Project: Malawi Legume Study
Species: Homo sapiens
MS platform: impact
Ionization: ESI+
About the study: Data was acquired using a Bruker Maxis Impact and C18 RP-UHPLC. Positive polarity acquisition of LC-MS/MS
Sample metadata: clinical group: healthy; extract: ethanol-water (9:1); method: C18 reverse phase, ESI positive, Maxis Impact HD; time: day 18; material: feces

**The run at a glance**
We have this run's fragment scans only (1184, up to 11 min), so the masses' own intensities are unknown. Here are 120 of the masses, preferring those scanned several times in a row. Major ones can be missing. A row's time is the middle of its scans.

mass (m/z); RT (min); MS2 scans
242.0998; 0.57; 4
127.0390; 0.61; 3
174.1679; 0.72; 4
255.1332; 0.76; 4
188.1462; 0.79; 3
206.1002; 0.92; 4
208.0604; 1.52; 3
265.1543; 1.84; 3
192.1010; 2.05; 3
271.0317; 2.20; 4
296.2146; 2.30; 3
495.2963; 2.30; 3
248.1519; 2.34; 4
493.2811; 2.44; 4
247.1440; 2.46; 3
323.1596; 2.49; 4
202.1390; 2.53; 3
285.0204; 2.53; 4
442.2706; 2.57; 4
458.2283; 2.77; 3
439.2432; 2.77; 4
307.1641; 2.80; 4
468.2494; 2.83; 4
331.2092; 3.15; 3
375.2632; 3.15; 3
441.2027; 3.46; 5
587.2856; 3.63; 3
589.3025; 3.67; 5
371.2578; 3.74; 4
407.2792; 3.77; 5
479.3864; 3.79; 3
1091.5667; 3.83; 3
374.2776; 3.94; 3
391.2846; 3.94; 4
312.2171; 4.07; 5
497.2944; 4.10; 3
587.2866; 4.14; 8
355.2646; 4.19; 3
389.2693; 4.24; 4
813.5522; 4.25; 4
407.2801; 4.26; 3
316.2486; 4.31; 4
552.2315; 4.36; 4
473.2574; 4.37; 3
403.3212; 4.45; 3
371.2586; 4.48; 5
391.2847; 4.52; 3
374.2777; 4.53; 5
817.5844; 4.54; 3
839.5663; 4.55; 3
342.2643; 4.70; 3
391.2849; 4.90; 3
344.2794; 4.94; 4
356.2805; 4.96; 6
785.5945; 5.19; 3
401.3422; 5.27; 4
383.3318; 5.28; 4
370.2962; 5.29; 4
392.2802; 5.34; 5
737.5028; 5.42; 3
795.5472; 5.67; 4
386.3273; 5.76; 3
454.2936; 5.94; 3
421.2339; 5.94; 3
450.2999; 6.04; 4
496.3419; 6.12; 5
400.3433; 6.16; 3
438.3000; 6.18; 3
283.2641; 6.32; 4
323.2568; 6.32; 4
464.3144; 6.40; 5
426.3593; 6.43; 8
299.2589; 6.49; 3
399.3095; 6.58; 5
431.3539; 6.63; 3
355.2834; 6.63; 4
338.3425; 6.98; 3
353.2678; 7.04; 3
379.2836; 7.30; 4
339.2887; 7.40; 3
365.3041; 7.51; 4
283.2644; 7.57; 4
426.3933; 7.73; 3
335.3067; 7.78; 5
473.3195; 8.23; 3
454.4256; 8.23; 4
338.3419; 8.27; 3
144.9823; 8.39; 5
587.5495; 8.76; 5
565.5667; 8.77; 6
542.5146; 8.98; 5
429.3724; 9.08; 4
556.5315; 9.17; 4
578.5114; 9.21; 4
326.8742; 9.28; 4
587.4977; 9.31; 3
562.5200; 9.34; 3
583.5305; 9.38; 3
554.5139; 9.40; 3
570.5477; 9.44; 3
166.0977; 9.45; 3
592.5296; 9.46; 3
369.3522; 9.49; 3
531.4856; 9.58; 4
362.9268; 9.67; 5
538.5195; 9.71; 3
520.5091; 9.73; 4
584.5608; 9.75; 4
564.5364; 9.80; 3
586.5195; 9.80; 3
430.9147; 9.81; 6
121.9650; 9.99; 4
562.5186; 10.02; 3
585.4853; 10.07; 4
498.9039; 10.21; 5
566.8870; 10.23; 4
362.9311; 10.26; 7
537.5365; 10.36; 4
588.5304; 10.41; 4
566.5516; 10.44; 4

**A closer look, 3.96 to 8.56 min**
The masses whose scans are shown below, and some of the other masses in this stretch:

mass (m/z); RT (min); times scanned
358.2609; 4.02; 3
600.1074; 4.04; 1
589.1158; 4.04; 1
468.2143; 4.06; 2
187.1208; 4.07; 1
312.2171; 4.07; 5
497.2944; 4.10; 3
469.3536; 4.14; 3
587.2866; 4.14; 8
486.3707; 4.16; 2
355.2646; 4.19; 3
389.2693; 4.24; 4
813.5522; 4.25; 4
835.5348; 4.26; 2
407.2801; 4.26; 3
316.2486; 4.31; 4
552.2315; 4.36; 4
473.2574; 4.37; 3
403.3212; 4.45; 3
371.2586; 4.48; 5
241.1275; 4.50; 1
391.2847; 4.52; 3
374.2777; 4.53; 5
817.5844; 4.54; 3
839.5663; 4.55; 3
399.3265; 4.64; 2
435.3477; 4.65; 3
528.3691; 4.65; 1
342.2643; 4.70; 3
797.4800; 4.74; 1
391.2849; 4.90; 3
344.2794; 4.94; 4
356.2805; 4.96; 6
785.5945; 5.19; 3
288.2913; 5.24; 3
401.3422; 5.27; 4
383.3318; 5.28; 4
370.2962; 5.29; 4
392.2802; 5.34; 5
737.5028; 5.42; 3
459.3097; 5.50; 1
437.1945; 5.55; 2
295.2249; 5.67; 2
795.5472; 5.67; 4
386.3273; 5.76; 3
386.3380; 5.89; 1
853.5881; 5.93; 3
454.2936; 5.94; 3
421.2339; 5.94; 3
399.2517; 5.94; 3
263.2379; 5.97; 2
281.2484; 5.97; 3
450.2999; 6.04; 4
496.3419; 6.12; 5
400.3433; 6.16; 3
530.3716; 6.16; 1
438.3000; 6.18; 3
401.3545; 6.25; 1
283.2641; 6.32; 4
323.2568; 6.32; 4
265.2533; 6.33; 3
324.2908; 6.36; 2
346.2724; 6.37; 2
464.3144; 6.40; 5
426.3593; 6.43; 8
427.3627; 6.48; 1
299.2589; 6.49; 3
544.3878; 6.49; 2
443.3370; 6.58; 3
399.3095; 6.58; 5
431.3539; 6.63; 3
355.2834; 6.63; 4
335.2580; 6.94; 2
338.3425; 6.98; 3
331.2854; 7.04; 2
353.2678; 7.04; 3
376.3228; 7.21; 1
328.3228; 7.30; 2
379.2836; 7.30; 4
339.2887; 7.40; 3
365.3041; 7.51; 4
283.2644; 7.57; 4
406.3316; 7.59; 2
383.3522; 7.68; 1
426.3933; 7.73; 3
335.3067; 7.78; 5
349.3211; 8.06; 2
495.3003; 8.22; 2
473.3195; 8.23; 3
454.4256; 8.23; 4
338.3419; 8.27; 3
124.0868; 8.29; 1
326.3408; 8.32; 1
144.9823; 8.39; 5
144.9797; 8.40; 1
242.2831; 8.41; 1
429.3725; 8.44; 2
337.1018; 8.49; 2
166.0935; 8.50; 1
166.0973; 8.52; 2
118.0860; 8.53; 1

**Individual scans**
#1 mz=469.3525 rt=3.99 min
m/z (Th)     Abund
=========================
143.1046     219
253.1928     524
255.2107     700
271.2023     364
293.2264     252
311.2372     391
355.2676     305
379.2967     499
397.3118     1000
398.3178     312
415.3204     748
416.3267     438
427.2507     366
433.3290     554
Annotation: Fragment formulas: 415.3204 C27H43O3+, 397.3118 C27H41O2+, 255.2107 C19H27+. Likely formula C27H48O6 ([M+H]+, ion C27H49O6+).

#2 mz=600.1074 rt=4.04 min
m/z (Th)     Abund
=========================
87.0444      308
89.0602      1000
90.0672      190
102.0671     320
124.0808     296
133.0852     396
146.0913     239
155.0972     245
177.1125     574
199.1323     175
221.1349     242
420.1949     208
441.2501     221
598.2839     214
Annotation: By mass alone: 89.0602 C4H9O2+, 87.0444 C4H7O2+.

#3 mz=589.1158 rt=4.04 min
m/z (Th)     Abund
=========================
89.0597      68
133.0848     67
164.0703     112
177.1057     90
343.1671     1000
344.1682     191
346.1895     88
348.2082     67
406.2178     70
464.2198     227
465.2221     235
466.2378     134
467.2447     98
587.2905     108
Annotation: By mass alone: 89.0597 C4H9O2+.

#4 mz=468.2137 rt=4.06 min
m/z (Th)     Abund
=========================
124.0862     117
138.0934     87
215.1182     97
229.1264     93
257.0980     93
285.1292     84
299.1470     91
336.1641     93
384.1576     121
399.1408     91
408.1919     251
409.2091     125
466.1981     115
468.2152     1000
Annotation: Fragments: 408.1919 C23H26N3O4+, 215.1182 C13H15N2O+, 124.0862 C6H10N3+. Tentative composition C25H30N3O6+.

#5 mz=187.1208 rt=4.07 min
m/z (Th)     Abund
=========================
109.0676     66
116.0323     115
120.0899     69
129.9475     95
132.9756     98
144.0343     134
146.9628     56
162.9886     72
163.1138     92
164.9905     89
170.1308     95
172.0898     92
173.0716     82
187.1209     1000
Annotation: The ion is C10H16N2Na+. Another ion of the same compound would help confirm this.

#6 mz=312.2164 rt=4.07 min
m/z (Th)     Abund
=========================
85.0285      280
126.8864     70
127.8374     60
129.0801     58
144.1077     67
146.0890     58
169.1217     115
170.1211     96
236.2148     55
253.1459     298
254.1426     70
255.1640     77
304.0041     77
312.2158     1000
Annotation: Fragments: 169.1217 C10H17O2+, 85.0285 C4H5O2+. Tentative composition C17H30NO4+.

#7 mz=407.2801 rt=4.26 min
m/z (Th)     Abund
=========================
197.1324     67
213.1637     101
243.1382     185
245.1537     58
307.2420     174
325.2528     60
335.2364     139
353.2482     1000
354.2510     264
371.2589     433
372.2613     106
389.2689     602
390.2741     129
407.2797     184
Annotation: Losses: H2O (water) to 389.2689, H4O2 (two waters) to 371.2589. Formula C24H38O5, ion [M+H]+. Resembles 3-alpha-7-beta-12-keto (CC(CCC(=O)O)C1CCC2C3C(O)CC4CC(O)CCC4(C)C3CC(=O)C12C) but not peak for peak; possibly an isomer. The isomer 7-Ketodeoxycholic acid (CC(CCC(=O)O)C1CCC2C3C(=O)CC4CC(O)CCC4(C)C3CC(O)C12C) fits about as well. (Steroids and steroid derivatives)

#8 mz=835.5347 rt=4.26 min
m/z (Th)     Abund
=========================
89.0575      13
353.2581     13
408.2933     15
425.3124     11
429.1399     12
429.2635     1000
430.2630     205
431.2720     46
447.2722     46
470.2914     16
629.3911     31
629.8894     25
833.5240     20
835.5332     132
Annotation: Comes out with scan 7, and the two masses fit one molecule, C24H38O5, as [M+H]+ there and [2M+Na]+ here. The ion is then C48H76NaO10+.

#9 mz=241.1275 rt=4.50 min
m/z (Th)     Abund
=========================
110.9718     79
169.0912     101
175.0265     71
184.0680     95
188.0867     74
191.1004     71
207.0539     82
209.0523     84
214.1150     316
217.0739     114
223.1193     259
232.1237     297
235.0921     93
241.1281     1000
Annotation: Unknown.

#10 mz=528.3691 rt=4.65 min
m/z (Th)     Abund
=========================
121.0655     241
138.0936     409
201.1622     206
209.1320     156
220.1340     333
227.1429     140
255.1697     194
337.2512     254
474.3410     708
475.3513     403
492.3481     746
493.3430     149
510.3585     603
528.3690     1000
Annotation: Fragment formulas: 510.3585 C32H48NO4+, 492.3481 C32H46NO3+, 220.1340 C13H18NO2+. Likely formula C32H49NO5 ([M+H]+, ion C32H50NO5+).

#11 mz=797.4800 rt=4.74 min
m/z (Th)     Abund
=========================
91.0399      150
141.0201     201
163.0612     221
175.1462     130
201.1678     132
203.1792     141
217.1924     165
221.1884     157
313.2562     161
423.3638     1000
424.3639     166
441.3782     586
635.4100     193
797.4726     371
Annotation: Unassigned.

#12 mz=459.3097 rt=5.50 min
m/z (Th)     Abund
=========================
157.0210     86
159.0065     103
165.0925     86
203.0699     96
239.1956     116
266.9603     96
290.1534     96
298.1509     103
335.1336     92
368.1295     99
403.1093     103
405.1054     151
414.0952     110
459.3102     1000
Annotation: Tentative composition C26H44NaO5+. Another ion of the same compound would help confirm this.

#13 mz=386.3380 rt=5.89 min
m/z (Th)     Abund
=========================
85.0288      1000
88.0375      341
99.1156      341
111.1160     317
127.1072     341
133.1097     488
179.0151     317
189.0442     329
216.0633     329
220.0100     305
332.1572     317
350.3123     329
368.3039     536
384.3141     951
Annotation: By mass alone: 85.0288 C4H5O2+.

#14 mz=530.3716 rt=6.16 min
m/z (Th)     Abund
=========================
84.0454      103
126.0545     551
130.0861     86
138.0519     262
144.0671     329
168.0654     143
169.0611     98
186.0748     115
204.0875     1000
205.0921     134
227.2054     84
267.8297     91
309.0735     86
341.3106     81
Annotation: By mass alone: 169.0611 C7H9N2O3+.

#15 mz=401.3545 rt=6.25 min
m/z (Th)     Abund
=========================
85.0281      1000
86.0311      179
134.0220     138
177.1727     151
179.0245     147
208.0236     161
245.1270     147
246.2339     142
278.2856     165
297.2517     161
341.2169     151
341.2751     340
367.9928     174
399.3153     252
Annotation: By mass alone: 85.0281 C4H5O2+.

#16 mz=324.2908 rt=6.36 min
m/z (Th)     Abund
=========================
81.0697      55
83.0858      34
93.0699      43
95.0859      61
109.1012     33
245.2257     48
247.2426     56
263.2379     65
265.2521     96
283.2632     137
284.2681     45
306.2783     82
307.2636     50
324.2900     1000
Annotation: Fragments: 283.2632 C18H35O2+, 265.2521 C18H33O+. The ion is C20H38NO2+. (p = 1.00)

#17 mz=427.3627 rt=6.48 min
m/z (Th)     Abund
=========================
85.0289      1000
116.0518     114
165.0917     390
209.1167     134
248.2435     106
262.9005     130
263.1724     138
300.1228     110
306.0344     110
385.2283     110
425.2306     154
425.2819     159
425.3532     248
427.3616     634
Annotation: By mass alone: 165.0917 C10H13O2+, 85.0289 C4H5O2+.

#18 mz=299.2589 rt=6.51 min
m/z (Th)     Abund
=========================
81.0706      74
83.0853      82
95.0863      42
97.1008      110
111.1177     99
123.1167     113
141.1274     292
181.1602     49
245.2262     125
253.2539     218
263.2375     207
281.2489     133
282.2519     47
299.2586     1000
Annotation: Fragments: 253.2539 C17H33O+, 141.1274 C9H17O+. The ion is C18H35O3+. (p = 1.00)

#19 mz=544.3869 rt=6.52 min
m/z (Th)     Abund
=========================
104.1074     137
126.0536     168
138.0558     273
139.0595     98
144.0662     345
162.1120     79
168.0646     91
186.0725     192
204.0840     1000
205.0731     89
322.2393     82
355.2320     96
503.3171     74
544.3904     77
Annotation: Tentative composition C29H54NO8+. This scan alone may not settle the call. Much of the strong signal is not assigned to this ion.

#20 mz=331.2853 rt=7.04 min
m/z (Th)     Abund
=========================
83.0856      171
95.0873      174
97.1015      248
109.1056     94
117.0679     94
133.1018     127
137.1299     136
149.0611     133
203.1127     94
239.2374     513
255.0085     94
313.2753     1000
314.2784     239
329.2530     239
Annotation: Peaks explained: 313.2753 C19H37O3+, 239.2374 C16H31O+. The ion is C19H39O4+. (p = 1.00)

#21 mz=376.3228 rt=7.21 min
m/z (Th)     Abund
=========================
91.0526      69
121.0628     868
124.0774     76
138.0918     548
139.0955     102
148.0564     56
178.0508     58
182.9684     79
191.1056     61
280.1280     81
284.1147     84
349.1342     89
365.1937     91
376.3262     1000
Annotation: By mass alone: 138.0918 C8H12NO+.

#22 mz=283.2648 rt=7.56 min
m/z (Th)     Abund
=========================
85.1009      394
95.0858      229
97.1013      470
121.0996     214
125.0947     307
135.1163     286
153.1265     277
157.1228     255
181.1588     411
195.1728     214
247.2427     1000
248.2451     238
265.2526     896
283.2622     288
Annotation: Peaks explained: 265.2526 C18H33O+, 247.2427 C18H31+, 181.1588 C12H21O+, 97.1013 C7H13+. The ion is C18H35O2+. (p = 1.00)

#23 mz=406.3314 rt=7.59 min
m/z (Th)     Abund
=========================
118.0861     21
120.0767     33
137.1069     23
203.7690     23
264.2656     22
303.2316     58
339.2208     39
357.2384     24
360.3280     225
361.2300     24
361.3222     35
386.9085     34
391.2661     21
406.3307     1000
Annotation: The ion is C25H44NO3+. (p = 0.92)

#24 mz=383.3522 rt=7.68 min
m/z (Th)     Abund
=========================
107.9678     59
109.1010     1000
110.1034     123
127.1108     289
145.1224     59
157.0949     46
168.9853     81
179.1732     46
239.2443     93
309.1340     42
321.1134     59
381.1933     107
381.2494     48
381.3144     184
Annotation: Assigned product ions: 145.1224 C8H17O2+, 109.1010 C8H13+. The ion is C24H47O3+. (p = 0.96)

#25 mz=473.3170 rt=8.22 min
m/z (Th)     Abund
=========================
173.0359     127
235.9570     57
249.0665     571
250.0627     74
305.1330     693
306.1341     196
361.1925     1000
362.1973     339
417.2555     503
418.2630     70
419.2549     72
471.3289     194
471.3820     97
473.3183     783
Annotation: Fragments: 417.2555 C25H38O3P+, 361.1925 C21H30O3P+, 249.0665 C13H14O3P+, 173.0359 C7H10O3P+. Likely formula C29H45O3P ([M+H]+, ion C29H46O3P+). (p = 0.90). Likely class: Benzene and substituted derivatives.
Structure candidates for C29H45O3P [M+H]+, most likely first: 0.25 CC(C)(C)c1ccc(OP(C)(=O)Oc2ccc(C(C)(C)C)cc2C(C)(C)C)c(C(C)(C)C)c1; 0.14 bis(2,4-ditert-butylphenyl) methyl phosphite, COP(Oc1ccc(C(C)(C)C)cc1C(C)(C)C)Oc1ccc(C(C)(C)C)cc1C(C)(C)C; 0.11 Cc1cc(C(C)(C)C)c(OP(O)Oc2ccc(C(C)(C)C)cc2C(C)(C)C)c(C(C)(C)C)c1; 0.50 other

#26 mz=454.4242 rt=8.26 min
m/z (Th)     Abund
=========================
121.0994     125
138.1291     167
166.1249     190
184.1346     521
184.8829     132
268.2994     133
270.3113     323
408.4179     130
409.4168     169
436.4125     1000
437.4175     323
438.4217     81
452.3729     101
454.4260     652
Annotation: The ion is C28H56NO3+. This scan alone may not settle the call.

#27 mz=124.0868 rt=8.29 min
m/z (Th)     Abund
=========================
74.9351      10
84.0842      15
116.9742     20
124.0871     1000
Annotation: Tentative composition C6H10N3+.

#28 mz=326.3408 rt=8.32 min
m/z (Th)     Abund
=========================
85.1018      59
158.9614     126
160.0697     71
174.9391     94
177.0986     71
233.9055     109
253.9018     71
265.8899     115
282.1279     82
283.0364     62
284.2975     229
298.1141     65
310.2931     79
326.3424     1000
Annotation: Tentative composition C21H44NO+. This scan alone may not settle the call.

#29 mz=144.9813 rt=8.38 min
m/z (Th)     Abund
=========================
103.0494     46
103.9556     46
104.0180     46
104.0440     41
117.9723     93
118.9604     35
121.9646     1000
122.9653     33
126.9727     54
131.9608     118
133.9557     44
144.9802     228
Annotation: Reads as inorganic or metal-containing ion. (p = 0.80)

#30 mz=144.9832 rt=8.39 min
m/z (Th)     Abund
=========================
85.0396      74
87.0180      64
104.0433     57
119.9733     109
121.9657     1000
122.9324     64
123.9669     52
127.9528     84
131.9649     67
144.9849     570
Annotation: Reads as inorganic or metal-containing ion. (p = 0.80)

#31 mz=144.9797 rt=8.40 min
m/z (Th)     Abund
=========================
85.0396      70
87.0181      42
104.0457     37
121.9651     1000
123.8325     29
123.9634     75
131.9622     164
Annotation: Reads as inorganic or metal-containing ion. (p = 0.80)

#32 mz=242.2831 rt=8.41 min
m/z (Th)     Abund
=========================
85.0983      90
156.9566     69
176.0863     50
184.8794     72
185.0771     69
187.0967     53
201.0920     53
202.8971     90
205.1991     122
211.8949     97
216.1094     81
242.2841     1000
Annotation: Tentative composition C16H36N+. This scan alone may not settle the call.

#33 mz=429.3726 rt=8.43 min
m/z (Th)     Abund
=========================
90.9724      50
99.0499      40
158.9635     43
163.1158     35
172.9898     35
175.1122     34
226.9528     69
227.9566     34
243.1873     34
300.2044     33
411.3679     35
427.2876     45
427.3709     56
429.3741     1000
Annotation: The ion is C29H49O2+. This scan alone may not settle the call.

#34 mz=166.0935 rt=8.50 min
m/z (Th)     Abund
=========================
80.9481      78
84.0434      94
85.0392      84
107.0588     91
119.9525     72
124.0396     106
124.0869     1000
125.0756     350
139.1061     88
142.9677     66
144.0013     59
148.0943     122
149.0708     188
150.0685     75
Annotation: By mass alone: 85.0392 C3H5N2O+.

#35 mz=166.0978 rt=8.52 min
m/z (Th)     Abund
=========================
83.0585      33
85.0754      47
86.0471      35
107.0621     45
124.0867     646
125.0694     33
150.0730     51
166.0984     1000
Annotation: Assigned ions: 124.0867 C6H10N3+, 85.0754 C4H9N2+. Likely formula C8H11N3O ([M+H]+, ion C8H12N3O+). (p = 0.83)

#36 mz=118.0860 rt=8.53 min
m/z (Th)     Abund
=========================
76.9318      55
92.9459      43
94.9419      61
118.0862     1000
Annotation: Tentative composition C5H12NO2+.

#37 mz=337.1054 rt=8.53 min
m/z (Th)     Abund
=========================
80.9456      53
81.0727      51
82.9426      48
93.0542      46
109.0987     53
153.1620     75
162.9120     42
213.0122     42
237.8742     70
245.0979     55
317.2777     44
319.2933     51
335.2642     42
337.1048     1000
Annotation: Tentative composition C18H18NaO5+. This scan alone may not settle the call.

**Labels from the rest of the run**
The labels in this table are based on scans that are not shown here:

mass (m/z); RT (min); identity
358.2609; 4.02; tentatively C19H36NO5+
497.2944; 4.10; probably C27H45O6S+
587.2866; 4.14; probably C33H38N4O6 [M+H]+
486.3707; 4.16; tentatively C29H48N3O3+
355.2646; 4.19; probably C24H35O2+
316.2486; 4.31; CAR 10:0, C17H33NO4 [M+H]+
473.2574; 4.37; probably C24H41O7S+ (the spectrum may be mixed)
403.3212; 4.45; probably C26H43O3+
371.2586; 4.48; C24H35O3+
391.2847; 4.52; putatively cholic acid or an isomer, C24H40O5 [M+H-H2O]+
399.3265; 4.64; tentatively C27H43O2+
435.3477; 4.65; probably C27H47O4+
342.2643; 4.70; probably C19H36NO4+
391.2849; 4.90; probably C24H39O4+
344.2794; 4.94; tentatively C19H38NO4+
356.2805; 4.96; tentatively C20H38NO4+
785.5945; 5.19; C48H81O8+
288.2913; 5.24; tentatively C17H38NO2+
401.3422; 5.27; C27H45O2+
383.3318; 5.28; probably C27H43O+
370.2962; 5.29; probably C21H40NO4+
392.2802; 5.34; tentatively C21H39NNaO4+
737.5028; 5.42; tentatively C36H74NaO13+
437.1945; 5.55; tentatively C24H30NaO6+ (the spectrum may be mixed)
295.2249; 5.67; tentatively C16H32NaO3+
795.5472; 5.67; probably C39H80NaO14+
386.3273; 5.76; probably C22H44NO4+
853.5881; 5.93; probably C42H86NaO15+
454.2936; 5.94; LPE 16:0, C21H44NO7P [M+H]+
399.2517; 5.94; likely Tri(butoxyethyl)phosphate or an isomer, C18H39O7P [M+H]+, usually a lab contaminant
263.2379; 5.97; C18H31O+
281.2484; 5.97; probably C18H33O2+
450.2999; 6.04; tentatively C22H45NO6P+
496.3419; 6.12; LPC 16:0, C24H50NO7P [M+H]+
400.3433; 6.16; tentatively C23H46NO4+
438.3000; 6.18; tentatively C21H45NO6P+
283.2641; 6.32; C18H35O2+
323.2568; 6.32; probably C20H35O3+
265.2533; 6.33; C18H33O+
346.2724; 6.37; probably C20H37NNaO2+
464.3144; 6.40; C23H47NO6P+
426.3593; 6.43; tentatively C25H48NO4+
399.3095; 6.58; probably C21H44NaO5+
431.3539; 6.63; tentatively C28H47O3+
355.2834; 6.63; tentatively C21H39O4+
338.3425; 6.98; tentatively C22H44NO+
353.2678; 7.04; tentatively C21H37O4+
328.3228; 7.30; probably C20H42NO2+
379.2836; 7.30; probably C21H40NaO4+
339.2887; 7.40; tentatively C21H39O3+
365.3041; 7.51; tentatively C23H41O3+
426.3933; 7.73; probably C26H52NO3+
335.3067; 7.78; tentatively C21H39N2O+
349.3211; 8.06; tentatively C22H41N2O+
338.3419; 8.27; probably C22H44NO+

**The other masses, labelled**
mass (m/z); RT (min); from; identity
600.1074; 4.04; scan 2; unassigned
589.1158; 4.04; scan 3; unassigned
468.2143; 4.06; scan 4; tentatively C25H30N3O6+
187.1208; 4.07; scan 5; probably C10H16N2Na+
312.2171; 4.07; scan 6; tentatively C17H30NO4+
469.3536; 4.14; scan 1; probably C27H48O6 [M+H]+
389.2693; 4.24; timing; probably [M+H-H2O]+ of the molecule that gives 407.2801 (tentatively 3-alpha-7-beta-12-keto or an isomer)
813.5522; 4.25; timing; probably [2M+H]+ of the molecule that gives 407.2801 (tentatively 3-alpha-7-beta-12-keto or an isomer)
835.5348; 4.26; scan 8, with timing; probably [2M+Na]+ of the molecule that gives 407.2801 (tentatively 3-alpha-7-beta-12-keto or an isomer)
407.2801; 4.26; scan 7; tentatively 3-alpha-7-beta-12-keto or an isomer, C24H38O5 [M+H]+
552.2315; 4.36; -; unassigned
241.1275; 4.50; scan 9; unassigned
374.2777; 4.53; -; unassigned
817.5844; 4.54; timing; probably [2M+H]+ of the molecule that gives 391.2847 (putatively cholic acid or an isomer)
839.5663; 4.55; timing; probably [2M+Na]+ of the molecule that gives 391.2847 (putatively cholic acid or an isomer)
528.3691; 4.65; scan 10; probably C32H49NO5 [M+H]+
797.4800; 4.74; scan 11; unassigned
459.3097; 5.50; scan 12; tentatively C26H44NaO5+
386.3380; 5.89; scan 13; unassigned
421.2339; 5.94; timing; probably [M+Na]+ of the molecule that gives 399.2517 (likely Tri(butoxyethyl)phosphate or an isomer), usually a lab contaminant
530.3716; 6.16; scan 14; unassigned
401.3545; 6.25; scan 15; unassigned
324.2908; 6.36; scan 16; C20H38NO2+
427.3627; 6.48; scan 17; unassigned
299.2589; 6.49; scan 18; C18H35O3+
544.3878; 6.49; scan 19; tentatively C29H54NO8+ (the spectrum may be mixed)
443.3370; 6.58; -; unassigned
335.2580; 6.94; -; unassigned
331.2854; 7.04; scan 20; C19H39O4+
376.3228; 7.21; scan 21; unassigned
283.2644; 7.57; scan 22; C18H35O2+
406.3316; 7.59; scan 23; C25H44NO3+
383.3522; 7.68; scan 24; C24H47O3+
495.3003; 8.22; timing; probably [M+Na]+ of the molecule that gives 473.3195 (C29H45O3P)
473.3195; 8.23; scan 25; probably C29H45O3P [M+H]+
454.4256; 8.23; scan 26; probably C28H56NO3+
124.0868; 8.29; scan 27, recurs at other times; tentatively C6H10N3+ (perhaps background, or a peak's tail)
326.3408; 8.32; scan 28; tentatively C21H44NO+
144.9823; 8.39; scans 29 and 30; probably an inorganic or metal-containing ion
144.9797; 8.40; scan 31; probably an inorganic or metal-containing ion
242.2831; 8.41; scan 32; tentatively C16H36N+
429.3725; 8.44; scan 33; probably C29H49O2+
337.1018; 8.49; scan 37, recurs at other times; tentatively C18H18NaO5+ (perhaps background, or a peak's tail)
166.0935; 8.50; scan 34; unassigned
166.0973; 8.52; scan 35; probably C8H11N3O [M+H]+
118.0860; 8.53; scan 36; tentatively C5H12NO2+

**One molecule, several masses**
- At 4.26 min, 4 masses probably come from one molecule, tentatively 3-alpha-7-beta-12-keto or an isomer (C24H38O5): 407.2801 [M+H]+, 389.2693 [M+H-H2O]+, 813.5522 [2M+H]+ and 835.5348 [2M+Na]+.
- At 4.52 min, 3 masses probably come from one molecule, putatively cholic acid or an isomer (C24H40O5): 391.2847 [M+H-H2O]+, 817.5844 [2M+H]+ and 839.5663 [2M+Na]+.
- At 5.94 min, 2 masses probably come from one molecule, likely Tri(butoxyethyl)phosphate or an isomer (C18H39O7P), usually a lab contaminant: 399.2517 [M+H]+ and 421.2339 [M+Na]+.
- At 8.23 min, 2 masses probably come from one molecule, C29H45O3P: 473.3195 [M+H]+ and 495.3003 [M+Na]+.